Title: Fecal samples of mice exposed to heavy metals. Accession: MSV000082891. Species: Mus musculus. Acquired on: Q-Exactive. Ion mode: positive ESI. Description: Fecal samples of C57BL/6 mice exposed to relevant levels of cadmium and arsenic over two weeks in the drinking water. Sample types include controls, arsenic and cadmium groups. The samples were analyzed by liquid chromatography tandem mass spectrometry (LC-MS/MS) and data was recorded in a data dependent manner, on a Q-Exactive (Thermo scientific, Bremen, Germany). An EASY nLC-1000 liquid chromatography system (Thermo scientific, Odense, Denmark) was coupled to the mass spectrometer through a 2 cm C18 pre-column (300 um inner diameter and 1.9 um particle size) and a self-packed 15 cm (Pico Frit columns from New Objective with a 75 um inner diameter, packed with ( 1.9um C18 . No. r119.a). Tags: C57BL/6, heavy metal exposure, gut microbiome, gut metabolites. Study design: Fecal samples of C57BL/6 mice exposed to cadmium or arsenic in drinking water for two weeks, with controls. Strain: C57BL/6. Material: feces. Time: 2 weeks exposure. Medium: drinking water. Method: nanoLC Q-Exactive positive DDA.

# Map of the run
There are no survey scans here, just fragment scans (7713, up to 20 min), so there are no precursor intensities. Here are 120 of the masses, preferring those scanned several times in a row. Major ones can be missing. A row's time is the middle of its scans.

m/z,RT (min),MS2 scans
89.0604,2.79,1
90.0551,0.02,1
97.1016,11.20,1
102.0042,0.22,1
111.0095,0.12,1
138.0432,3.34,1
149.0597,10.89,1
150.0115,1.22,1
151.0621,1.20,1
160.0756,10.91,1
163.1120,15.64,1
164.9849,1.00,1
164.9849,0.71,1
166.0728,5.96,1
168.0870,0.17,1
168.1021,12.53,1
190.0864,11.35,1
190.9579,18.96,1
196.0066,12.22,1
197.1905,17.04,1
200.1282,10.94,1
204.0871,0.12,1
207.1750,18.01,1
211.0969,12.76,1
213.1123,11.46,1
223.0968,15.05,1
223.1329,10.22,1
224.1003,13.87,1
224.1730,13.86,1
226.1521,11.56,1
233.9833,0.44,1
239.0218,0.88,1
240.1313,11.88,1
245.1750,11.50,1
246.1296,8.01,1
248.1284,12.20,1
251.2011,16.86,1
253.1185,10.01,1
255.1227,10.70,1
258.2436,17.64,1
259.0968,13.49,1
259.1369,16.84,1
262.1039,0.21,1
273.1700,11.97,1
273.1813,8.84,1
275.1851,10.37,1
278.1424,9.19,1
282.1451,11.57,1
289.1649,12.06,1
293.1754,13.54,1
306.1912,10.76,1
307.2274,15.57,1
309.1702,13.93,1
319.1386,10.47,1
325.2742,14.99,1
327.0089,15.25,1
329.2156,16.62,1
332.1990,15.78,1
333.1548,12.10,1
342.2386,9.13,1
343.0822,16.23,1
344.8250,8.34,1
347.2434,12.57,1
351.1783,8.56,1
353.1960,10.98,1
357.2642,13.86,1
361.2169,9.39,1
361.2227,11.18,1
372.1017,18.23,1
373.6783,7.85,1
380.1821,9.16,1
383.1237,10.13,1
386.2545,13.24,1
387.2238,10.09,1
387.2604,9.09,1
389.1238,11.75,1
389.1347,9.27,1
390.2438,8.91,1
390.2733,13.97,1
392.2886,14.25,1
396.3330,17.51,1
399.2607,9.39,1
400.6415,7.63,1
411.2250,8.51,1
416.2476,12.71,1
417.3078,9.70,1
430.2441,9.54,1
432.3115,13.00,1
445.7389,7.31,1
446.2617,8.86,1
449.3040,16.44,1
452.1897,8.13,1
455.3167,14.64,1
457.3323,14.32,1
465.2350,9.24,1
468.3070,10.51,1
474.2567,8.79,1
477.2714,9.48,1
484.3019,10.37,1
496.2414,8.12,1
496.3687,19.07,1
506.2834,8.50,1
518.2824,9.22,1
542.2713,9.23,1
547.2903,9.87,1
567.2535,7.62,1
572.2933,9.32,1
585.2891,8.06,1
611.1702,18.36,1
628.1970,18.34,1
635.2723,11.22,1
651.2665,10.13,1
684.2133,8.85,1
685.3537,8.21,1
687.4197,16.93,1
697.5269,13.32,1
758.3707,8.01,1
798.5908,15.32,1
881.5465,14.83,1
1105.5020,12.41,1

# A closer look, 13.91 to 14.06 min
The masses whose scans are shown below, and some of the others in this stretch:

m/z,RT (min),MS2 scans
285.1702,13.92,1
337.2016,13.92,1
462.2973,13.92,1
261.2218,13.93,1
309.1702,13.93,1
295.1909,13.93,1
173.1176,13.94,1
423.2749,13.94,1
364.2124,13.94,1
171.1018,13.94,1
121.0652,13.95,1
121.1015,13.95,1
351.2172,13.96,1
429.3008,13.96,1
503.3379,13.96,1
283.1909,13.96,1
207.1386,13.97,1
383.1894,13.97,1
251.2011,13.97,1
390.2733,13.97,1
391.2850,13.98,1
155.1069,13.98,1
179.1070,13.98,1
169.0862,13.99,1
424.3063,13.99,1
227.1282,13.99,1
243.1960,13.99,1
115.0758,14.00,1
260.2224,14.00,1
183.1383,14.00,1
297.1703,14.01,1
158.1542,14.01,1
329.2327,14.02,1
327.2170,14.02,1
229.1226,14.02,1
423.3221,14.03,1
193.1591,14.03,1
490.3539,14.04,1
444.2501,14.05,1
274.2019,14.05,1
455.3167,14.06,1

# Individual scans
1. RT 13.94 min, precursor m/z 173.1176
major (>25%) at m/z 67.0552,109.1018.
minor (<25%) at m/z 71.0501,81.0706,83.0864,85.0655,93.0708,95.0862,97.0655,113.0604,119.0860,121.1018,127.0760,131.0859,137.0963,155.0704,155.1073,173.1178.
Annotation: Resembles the [M+H]+ spectrum of FA 9:2 (m/z 155.1067); the precursor differs by +H2O. That gives C9H17O3+. Probably water added: a hydrated form, or a less dehydrated ion of the same compound; the site is not known. The formula is firmer than the structure.
Peak formulas, by exact mass: 67.0552 C5H7+ | 71.0501 C4H7O+ | 81.0706 C6H9+ | 83.0864 C6H11+ | 85.0655 C5H9O+ | 93.0708 C7H9+ | 95.0862 C7H11+ | 97.0655 C6H9O+ | 109.1018 C8H13+ | 113.0604 C6H9O2+ | 119.0860 C9H11+ | 127.0760 C7H11O2+ | 137.0963 C9H13O+ | 155.1073 C9H15O2+ | 173.1178 C9H17O3+ (precursor)

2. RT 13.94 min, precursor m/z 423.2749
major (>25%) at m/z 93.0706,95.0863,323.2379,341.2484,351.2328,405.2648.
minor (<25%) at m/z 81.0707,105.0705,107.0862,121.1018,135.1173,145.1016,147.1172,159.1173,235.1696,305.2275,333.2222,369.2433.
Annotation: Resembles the [M+H]+ spectrum of 12-Ketolithocholic acid (CC(CCC(=O)O)C1CCC2C3CCC4CC(O)CCC4(C)C3CC(=O)C12C, m/z 391.2843); the precursor differs by +O2. Likely C24H38O6, observed as [M+H]+. The formula is firmer than the structure.
Peak formulas, by exact mass: 81.0707 C6H9+ | 93.0706 C7H9+ | 95.0863 C7H11+ | 105.0705 C8H9+ | 107.0862 C8H11+ | 121.1018 C9H13+ | 135.1173 C10H15+ | 145.1016 C11H13+ | 147.1172 C11H15+ | 159.1173 C12H15+ | 341.2484 C23H33O2+ | 351.2328 C24H31O2+ | 369.2433 C24H33O3+ | 405.2648 C24H37O5+

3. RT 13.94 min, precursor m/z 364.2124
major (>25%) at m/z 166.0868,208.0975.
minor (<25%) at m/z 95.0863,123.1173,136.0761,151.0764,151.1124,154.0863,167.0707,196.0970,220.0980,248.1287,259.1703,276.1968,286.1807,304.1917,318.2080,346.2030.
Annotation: C20H30NO5+; most likely C20H29NO5 as [M+H]+. No structure assigned. (p = 0.90).
Peak formulas, by exact mass: 95.0863 C7H11+ | 123.1173 C9H15+ | 136.0761 C8H10NO+ | 151.0764 C9H11O2+ | 151.1124 C10H15O+ | 154.0863 C8H12NO2+ | 166.0868 C9H12NO2+ | 167.0707 C9H11O3+ | 196.0970 C10H14NO3+ | 208.0975 C11H14NO3+ | 220.0980 C12H14NO3+ | 248.1287 C14H18NO3+ | 259.1703 C17H23O2+ | 276.1968 C17H26NO2+ | 286.1807 C18H24NO2+ | 304.1917 C18H26NO3+ | 318.2080 C19H28NO3+ | 346.2030 C20H28NO4+

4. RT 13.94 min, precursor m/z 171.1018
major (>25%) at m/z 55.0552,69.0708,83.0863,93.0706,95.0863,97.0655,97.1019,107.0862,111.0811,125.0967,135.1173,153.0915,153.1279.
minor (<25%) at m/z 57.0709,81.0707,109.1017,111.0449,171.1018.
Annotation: C9H15O3+; most likely C9H14O3 as [M+H]+. No structure assigned. (p = 0.95).
Chance of each structure for C9H14O3 [M+H]+: 4-hydroxybut-2-enyl 2-methylbut-2-enoate, CC=C(C)C(=O)OCC=CCO, p=0.18 | [(Z)-hex-2-enyl] 2-oxopropanoate, CCCC=CCOC(=O)C(C)=O, p=0.04 | something else, p=0.78
Peak formulas, by exact mass: 55.0552 C4H7+ | 57.0709 C4H9+ | 69.0708 C5H9+ | 81.0707 C6H9+ | 83.0863 C6H11+ | 93.0706 C7H9+ | 95.0863 C7H11+ | 97.0655 C6H9O+ | 97.1019 C7H13+ | 107.0862 C8H11+ | 109.1017 C8H13+ | 111.0449 C6H7O2+ | 111.0811 C7H11O+ | 125.0967 C8H13O+ | 153.0915 C9H13O2+ | 171.1018 C9H15O3+ (precursor)

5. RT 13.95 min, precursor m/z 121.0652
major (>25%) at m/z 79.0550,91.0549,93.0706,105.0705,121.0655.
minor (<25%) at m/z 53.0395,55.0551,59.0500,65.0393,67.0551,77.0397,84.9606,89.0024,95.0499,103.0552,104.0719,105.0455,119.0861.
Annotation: The ion is C8H9O+. (p = 1.00).
Peak formulas, by exact mass: 67.0551 C5H7+ | 79.0550 C6H7+ | 91.0549 C7H7+ | 93.0706 C7H9+ | 95.0499 C6H7O+ | 103.0552 C8H7+ | 121.0655 C8H9O+ (precursor)

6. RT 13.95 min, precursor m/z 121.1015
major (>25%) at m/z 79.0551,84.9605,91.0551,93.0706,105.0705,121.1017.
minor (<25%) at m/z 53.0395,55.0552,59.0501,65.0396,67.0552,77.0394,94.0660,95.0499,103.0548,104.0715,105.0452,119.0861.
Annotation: The ion is C9H13+. (p = 1.00).
Chance of each structure for C9H14O [M+H-H2O]+: 2-methylocta-3,5,7-trien-2-ol, C=CC=CC=CC(C)(C)O, p=0.06 | nona-3,5,7-trien-2-ol, CC=CC=CC=CC(C)O, p=0.06 | 2,6-dimethylhept-5-en-3-yn-2-ol, CC(C)=CC#CC(C)(C)O, p=0.04 | something else, p=0.84
Peak formulas, by exact mass: 65.0396 C5H5+ | 67.0552 C5H7+ | 77.0394 C6H5+ | 79.0551 C6H7+ | 91.0551 C7H7+ | 93.0706 C7H9+ | 105.0705 C8H9+ | 121.1017 C9H13+ (precursor)

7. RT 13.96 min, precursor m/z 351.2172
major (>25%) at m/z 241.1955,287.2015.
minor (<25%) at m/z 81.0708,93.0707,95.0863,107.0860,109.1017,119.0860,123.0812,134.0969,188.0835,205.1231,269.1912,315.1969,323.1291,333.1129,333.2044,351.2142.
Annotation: The ion is C20H31O5+. (p = 1.00).
Peak formulas, by exact mass: 81.0708 C6H9+ | 93.0707 C7H9+ | 95.0863 C7H11+ | 107.0860 C8H11+ | 109.1017 C8H13+ | 119.0860 C9H11+ | 123.0812 C8H11O+ | 205.1231 C13H17O2+ | 241.1955 C18H25+ | 269.1912 C19H25O+ | 287.2015 C19H27O2+ | 315.1969 C20H27O3+ | 351.2142 C20H31O5+ (precursor)

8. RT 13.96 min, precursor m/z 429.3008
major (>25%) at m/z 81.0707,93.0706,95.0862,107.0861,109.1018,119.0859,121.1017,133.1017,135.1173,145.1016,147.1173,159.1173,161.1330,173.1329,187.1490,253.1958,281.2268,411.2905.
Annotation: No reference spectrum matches. No confident formula. Precursor loses H2O to 411.2905. By mass alone: 173.1329 C13H17+, 161.1330 C12H17+, 159.1173 C12H15+, 147.1173 C11H15+, 145.1016 C11H13+, 135.1173 C10H15+, 133.1017 C10H13+, 121.1017 C9H13+, 119.0859 C9H11+, 109.1018 C8H13+, 107.0861 C8H11+, 95.0862 C7H11+, 93.0706 C7H9+, 81.0707 C6H9+.

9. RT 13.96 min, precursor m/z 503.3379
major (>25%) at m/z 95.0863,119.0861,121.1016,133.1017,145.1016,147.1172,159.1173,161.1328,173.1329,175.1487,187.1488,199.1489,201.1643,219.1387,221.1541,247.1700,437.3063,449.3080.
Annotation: Level 3: C30H46O6 | [M+H]+ | ilexgeninA or isomer | OC1CCC2(C)C(CCC3(C)C2CC=C2C4C(C(=O)O)(CCC(C)C4(C)O)CCC23C)C1(C)C(=O)O.
Peak formulas, by exact mass: 95.0863 C7H11+ | 119.0861 C9H11+ | 121.1016 C9H13+ | 133.1017 C10H13+ | 145.1016 C11H13+ | 147.1172 C11H15+ | 159.1173 C12H15+ | 161.1328 C12H17+ | 173.1329 C13H17+ | 175.1487 C13H19+ | 187.1488 C14H19+ | 199.1489 C15H19+ | 201.1643 C15H21+ | 219.1387 C14H19O2+ | 221.1541 C14H21O2+ | 247.1700 C16H23O2+

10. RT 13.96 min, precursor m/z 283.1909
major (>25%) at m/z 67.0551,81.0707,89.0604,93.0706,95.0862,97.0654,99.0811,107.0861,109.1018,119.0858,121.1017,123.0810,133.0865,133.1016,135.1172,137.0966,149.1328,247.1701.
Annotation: C16H27O4+; most likely C16H26O4 as [M+H]+. No structure assigned. (p = 0.98).
Chance of each structure for C16H26O4 [M+H]+: CC1=CC(C)C(O)C(CO)C=CCCCCC(=O)OC1, p=0.12 | 5,8-dihydroxy-16-methyl-1-oxacyclohexadeca-3,11-dien-2-one, CC1CCCC=CCCC(O)CCC(O)C=CC(=O)O1, p=0.04 | something else, p=0.84
Peak formulas, by exact mass: 67.0551 C5H7+ | 81.0707 C6H9+ | 93.0706 C7H9+ | 95.0862 C7H11+ | 97.0654 C6H9O+ | 99.0811 C6H11O+ | 107.0861 C8H11+ | 109.1018 C8H13+ | 119.0858 C9H11+ | 121.1017 C9H13+ | 123.0810 C8H11O+ | 133.1016 C10H13+ | 135.1172 C10H15+ | 137.0966 C9H13O+ | 149.1328 C11H17+ | 247.1701 C16H23O2+

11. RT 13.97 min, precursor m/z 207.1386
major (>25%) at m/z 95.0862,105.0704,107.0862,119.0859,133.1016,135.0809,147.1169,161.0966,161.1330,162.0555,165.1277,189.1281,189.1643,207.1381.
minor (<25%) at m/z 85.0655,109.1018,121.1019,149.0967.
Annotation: The ion is C13H19O2+. (p = 0.99).
Peak formulas, by exact mass: 85.0655 C5H9O+ | 95.0862 C7H11+ | 105.0704 C8H9+ | 107.0862 C8H11+ | 109.1018 C8H13+ | 119.0859 C9H11+ | 121.1019 C9H13+ | 133.1016 C10H13+ | 135.0809 C9H11O+ | 147.1169 C11H15+ | 149.0967 C10H13O+ | 161.0966 C11H13O+ | 161.1330 C12H17+ | 165.1277 C11H17O+ | 189.1281 C13H17O+ | 207.1381 C13H19O2+ (precursor)

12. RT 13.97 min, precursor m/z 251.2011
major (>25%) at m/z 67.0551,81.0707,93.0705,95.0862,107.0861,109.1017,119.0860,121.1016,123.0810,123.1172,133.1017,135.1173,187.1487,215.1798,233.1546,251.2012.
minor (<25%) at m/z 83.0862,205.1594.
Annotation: The ion is C16H27O2+. (p = 1.00).
Peak formulas, by exact mass: 67.0551 C5H7+ | 81.0707 C6H9+ | 83.0862 C6H11+ | 93.0705 C7H9+ | 95.0862 C7H11+ | 107.0861 C8H11+ | 109.1017 C8H13+ | 119.0860 C9H11+ | 121.1016 C9H13+ | 123.0810 C8H11O+ | 123.1172 C9H15+ | 133.1017 C10H13+ | 135.1173 C10H15+ | 187.1487 C14H19+ | 205.1594 C14H21O+ | 215.1798 C16H23+ | 251.2012 C16H27O2+ (precursor)

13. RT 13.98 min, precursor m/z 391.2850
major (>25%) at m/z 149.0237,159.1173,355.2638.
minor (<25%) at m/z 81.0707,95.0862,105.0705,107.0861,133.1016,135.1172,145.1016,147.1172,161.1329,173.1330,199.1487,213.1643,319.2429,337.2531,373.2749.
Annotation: C24H39O4+; most likely C24H38O4 as [M+H]+. No structure assigned. (p = 0.79).
Chance of each structure for C24H38O4 [M+H]+: CC(CCC(=O)O)C1CCC2C3CC(=O)C4CC(O)CCC4(C)C3CCC12C, p=0.09 | 3beta,7beta-Dihydroxychol-5-en-24-oic Acid, CC(CCC(=O)O)C1CCC2C3C(O)C=C4CC(O)CCC4(C)C3CCC12C, p=0.05 | something else, p=0.86
Peak formulas, by exact mass: 81.0707 C6H9+ | 95.0862 C7H11+ | 105.0705 C8H9+ | 107.0861 C8H11+ | 133.1016 C10H13+ | 135.1172 C10H15+ | 145.1016 C11H13+ | 147.1172 C11H15+ | 149.0237 C8H5O3+ | 159.1173 C12H15+ | 161.1329 C12H17+ | 173.1330 C13H17+ | 199.1487 C15H19+ | 213.1643 C16H21+ | 319.2429 C24H31+ | 337.2531 C24H33O+ | 355.2638 C24H35O2+ | 373.2749 C24H37O3+

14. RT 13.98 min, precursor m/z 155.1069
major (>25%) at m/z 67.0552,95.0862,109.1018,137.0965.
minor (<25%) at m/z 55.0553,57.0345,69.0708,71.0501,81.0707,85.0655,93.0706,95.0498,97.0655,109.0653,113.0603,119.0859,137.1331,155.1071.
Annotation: The ion is C9H15O2+. (p = 1.00).
Peak formulas, by exact mass: 67.0552 C5H7+ | 69.0708 C5H9+ | 71.0501 C4H7O+ | 81.0707 C6H9+ | 93.0706 C7H9+ | 95.0498 C6H7O+ | 95.0862 C7H11+ | 97.0655 C6H9O+ | 109.0653 C7H9O+ | 109.1018 C8H13+ | 113.0603 C6H9O2+ | 137.0965 C9H13O+ | 155.1071 C9H15O2+ (precursor)

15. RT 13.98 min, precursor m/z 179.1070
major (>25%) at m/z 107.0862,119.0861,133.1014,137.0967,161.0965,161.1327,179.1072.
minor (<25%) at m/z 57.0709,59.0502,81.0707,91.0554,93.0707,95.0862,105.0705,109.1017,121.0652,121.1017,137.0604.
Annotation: The ion is C11H15O2+. (p = 1.00).
Peak formulas, by exact mass: 57.0709 C4H9+ | 59.0502 C3H7O+ | 81.0707 C6H9+ | 91.0554 C7H7+ | 93.0707 C7H9+ | 95.0862 C7H11+ | 105.0705 C8H9+ | 107.0862 C8H11+ | 109.1017 C8H13+ | 119.0861 C9H11+ | 121.0652 C8H9O+ | 121.1017 C9H13+ | 133.1014 C10H13+ | 137.0604 C8H9O2+ | 137.0967 C9H13O+ | 161.0965 C11H13O+ | 179.1072 C11H15O2+ (precursor)

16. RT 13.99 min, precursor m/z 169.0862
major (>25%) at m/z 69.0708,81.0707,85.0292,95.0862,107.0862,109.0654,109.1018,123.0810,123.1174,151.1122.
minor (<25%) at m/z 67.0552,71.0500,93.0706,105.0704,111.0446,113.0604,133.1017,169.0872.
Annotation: The ion is C9H13O3+. (p = 1.00).
Peak formulas, by exact mass: 67.0552 C5H7+ | 69.0708 C5H9+ | 71.0500 C4H7O+ | 81.0707 C6H9+ | 85.0292 C4H5O2+ | 93.0706 C7H9+ | 95.0862 C7H11+ | 105.0704 C8H9+ | 107.0862 C8H11+ | 109.0654 C7H9O+ | 111.0446 C6H7O2+ | 113.0604 C6H9O2+ | 123.0810 C8H11O+ | 169.0872 C9H13O3+ (precursor)

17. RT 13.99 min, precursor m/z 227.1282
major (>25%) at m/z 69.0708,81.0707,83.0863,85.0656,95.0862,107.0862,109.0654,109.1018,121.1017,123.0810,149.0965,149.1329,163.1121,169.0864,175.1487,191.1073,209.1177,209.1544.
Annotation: C12H19O4+; most likely C12H18O4 as [M+H]+. No structure assigned. (p = 0.90).
Peak formulas, by exact mass: 69.0708 C5H9+ | 81.0707 C6H9+ | 83.0863 C6H11+ | 85.0656 C5H9O+ | 95.0862 C7H11+ | 107.0862 C8H11+ | 109.0654 C7H9O+ | 109.1018 C8H13+ | 121.1017 C9H13+ | 123.0810 C8H11O+ | 149.0965 C10H13O+ | 149.1329 C11H17+ | 163.1121 C11H15O+ | 169.0864 C9H13O3+ | 191.1073 C12H15O2+ | 209.1177 C12H17O3+

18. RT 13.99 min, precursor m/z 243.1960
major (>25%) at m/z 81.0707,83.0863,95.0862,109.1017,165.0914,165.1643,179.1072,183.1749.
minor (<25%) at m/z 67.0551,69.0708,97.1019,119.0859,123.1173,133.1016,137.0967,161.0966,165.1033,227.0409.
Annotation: The ion is C14H27O3+. (p = 1.00).
Chance of each structure for C14H26O3 [M+H]+: [(Z)-12-hydroxydodec-9-enyl] acetate, CC(=O)OCCCCCCCCC=CCCO, p=0.15 | something else, p=0.85
Peak formulas, by exact mass: 67.0551 C5H7+ | 69.0708 C5H9+ | 81.0707 C6H9+ | 83.0863 C6H11+ | 95.0862 C7H11+ | 97.1019 C7H13+ | 109.1017 C8H13+ | 119.0859 C9H11+ | 123.1173 C9H15+ | 133.1016 C10H13+ | 165.1643 C12H21+ | 183.1749 C12H23O+

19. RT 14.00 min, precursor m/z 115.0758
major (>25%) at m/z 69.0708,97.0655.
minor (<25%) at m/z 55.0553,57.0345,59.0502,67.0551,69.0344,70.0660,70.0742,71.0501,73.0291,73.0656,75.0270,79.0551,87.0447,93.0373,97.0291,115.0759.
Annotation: The ion is C6H11O2+. (p = 1.00).
Peak formulas, by exact mass: 55.0553 C4H7+ | 57.0345 C3H5O+ | 59.0502 C3H7O+ | 69.0708 C5H9+ | 73.0656 C4H9O+ | 97.0655 C6H9O+ | 115.0759 C6H11O2+ (precursor)

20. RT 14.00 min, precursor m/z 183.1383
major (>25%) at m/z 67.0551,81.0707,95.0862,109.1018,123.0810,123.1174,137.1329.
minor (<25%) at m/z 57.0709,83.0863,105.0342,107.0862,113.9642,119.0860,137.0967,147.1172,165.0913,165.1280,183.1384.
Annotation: The ion is C11H19O2+. (p = 1.00).
Peak formulas, by exact mass: 57.0709 C4H9+ | 67.0551 C5H7+ | 81.0707 C6H9+ | 83.0863 C6H11+ | 95.0862 C7H11+ | 107.0862 C8H11+ | 109.1018 C8H13+ | 119.0860 C9H11+ | 123.0810 C8H11O+ | 123.1174 C9H15+ | 137.0967 C9H13O+ | 137.1329 C10H17+ | 147.1172 C11H15+ | 165.1280 C11H17O+ | 183.1384 C11H19O2+ (precursor)

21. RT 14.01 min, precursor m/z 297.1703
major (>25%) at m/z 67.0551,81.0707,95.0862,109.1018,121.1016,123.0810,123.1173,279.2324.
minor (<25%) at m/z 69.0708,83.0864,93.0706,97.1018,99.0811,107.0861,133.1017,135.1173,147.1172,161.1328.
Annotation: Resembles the [M+H]+ spectrum of 1,5,9-trihydroxy-5,7,7-trimethyl-4,5a,6,8,8a,9-hexahydro-1H-azuleno[5,6-c]furan-3-one (CC1(C)CC2C(O)C3=C(CC(C)(O)C2C1)C(=O)OC3O, m/z 283.1540); the precursor differs by +CH2. Formula C16H24O5, [M+H]+. The scaffold is a hypothesis.
Peak formulas, by exact mass: 67.0551 C5H7+ | 69.0708 C5H9+ | 81.0707 C6H9+ | 83.0864 C6H11+ | 93.0706 C7H9+ | 95.0862 C7H11+ | 97.1018 C7H13+ | 99.0811 C6H11O+ | 107.0861 C8H11+ | 109.1018 C8H13+ | 121.1016 C9H13+ | 123.0810 C8H11O+ | 123.1173 C9H15+ | 133.1017 C10H13+ | 135.1173 C10H15+ | 147.1172 C11H15+ | 161.1328 C12H17+

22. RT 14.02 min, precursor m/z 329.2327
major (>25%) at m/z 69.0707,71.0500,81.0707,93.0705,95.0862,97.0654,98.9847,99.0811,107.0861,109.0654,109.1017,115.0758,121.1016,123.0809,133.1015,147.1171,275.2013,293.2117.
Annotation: The ion is C18H33O5+. (p = 1.00).
Peak formulas, by exact mass: 69.0707 C5H9+ | 71.0500 C4H7O+ | 81.0707 C6H9+ | 93.0705 C7H9+ | 95.0862 C7H11+ | 97.0654 C6H9O+ | 99.0811 C6H11O+ | 107.0861 C8H11+ | 109.0654 C7H9O+ | 109.1017 C8H13+ | 115.0758 C6H11O2+ | 121.1016 C9H13+ | 123.0809 C8H11O+ | 133.1015 C10H13+ | 147.1171 C11H15+ | 275.2013 C18H27O2+ | 293.2117 C18H29O3+

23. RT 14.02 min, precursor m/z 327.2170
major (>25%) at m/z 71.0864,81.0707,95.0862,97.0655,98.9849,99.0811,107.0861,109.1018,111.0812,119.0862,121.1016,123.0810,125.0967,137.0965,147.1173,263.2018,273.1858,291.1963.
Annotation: Ion formula probably C18H31O5+. (p = 0.63).
Peak formulas, by exact mass: 71.0864 C5H11+ | 81.0707 C6H9+ | 95.0862 C7H11+ | 97.0655 C6H9O+ | 99.0811 C6H11O+ | 107.0861 C8H11+ | 109.1018 C8H13+ | 111.0812 C7H11O+ | 119.0862 C9H11+ | 121.1016 C9H13+ | 123.0810 C8H11O+ | 125.0967 C8H13O+ | 137.0965 C9H13O+ | 147.1173 C11H15+ | 263.2018 C17H27O2+ | 273.1858 C18H25O2+ | 291.1963 C18H27O3+

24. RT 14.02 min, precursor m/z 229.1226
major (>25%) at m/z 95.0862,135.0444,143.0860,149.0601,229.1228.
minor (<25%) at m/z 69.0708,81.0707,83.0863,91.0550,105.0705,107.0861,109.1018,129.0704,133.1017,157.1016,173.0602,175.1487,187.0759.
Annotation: The ion is C15H17O2+. (p = 0.99).
Peak formulas, by exact mass: 69.0708 C5H9+ | 81.0707 C6H9+ | 83.0863 C6H11+ | 91.0550 C7H7+ | 95.0862 C7H11+ | 105.0705 C8H9+ | 107.0861 C8H11+ | 109.1018 C8H13+ | 129.0704 C10H9+ | 133.1017 C10H13+ | 135.0444 C8H7O2+ | 143.0860 C11H11+ | 149.0601 C9H9O2+ | 157.1016 C12H13+ | 173.0602 C11H9O2+ | 187.0759 C12H11O2+ | 229.1228 C15H17O2+ (precursor)

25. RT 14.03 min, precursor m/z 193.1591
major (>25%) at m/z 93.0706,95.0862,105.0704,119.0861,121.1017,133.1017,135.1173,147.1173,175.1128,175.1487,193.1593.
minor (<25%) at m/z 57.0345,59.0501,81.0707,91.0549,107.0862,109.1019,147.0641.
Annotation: The ion is C13H21O+. (p = 0.99).
Peak formulas, by exact mass: 57.0345 C3H5O+ | 59.0501 C3H7O+ | 81.0707 C6H9+ | 91.0549 C7H7+ | 93.0706 C7H9+ | 95.0862 C7H11+ | 105.0704 C8H9+ | 107.0862 C8H11+ | 109.1019 C8H13+ | 119.0861 C9H11+ | 121.1017 C9H13+ | 133.1017 C10H13+ | 135.1173 C10H15+ | 147.1173 C11H15+ | 175.1487 C13H19+ | 193.1593 C13H21O+ (precursor)

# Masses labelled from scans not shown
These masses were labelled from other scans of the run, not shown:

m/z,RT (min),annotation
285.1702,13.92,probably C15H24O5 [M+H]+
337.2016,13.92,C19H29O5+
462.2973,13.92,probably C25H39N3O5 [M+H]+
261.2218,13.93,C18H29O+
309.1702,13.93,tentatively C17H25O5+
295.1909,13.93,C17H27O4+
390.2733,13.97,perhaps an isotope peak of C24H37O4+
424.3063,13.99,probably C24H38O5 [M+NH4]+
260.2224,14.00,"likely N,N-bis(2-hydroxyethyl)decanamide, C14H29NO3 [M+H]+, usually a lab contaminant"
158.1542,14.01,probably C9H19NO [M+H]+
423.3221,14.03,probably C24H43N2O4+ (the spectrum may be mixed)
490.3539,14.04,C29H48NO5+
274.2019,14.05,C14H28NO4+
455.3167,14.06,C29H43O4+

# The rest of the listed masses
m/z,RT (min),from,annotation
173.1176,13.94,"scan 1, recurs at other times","C9H17O3+ (perhaps background, or a peak's tail)"
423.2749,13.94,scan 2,probably C24H38O6 [M+H]+
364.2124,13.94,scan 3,probably C20H29NO5 [M+H]+
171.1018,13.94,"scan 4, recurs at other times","probably C9H14O3 [M+H]+ (perhaps background, or a peak's tail)"
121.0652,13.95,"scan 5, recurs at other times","C8H9O+ (perhaps background, or a peak's tail)"
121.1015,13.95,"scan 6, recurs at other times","C9H13+ (perhaps background, or a peak's tail)"
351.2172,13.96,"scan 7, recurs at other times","C20H31O5+ (perhaps background, or a peak's tail)"
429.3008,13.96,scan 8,unlabelled
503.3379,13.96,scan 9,"tentatively ilexgeninA or an isomer, C30H46O6 [M+H]+"
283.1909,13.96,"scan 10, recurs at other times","probably C16H26O4 [M+H]+ (perhaps background, or a peak's tail)"
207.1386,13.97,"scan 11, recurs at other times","C13H19O2+ (perhaps background, or a peak's tail)"
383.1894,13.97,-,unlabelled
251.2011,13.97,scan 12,C16H27O2+
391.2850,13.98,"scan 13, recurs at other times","probably C24H38O4 [M+H]+ (perhaps background, or a peak's tail)"
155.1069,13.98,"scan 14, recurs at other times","C9H15O2+ (perhaps background, or a peak's tail)"
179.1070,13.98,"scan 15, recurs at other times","C11H15O2+ (perhaps background, or a peak's tail)"
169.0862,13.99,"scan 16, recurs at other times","C9H13O3+ (perhaps background, or a peak's tail)"
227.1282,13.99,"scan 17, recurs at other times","probably C12H18O4 [M+H]+ (perhaps background, or a peak's tail)"
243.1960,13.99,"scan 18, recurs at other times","C14H27O3+ (perhaps background, or a peak's tail)"
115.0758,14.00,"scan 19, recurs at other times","C6H11O2+ (perhaps background, or a peak's tail)"
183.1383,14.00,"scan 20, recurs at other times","C11H19O2+ (perhaps background, or a peak's tail)"
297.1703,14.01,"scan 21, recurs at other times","probably C16H24O5 [M+H]+ (perhaps background, or a peak's tail)"
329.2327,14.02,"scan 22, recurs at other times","C18H33O5+ (perhaps background, or a peak's tail)"
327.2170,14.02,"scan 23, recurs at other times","tentatively C18H31O5+ (perhaps background, or a peak's tail)"
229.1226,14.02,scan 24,C15H17O2+
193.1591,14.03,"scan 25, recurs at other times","C13H21O+ (perhaps background, or a peak's tail)"
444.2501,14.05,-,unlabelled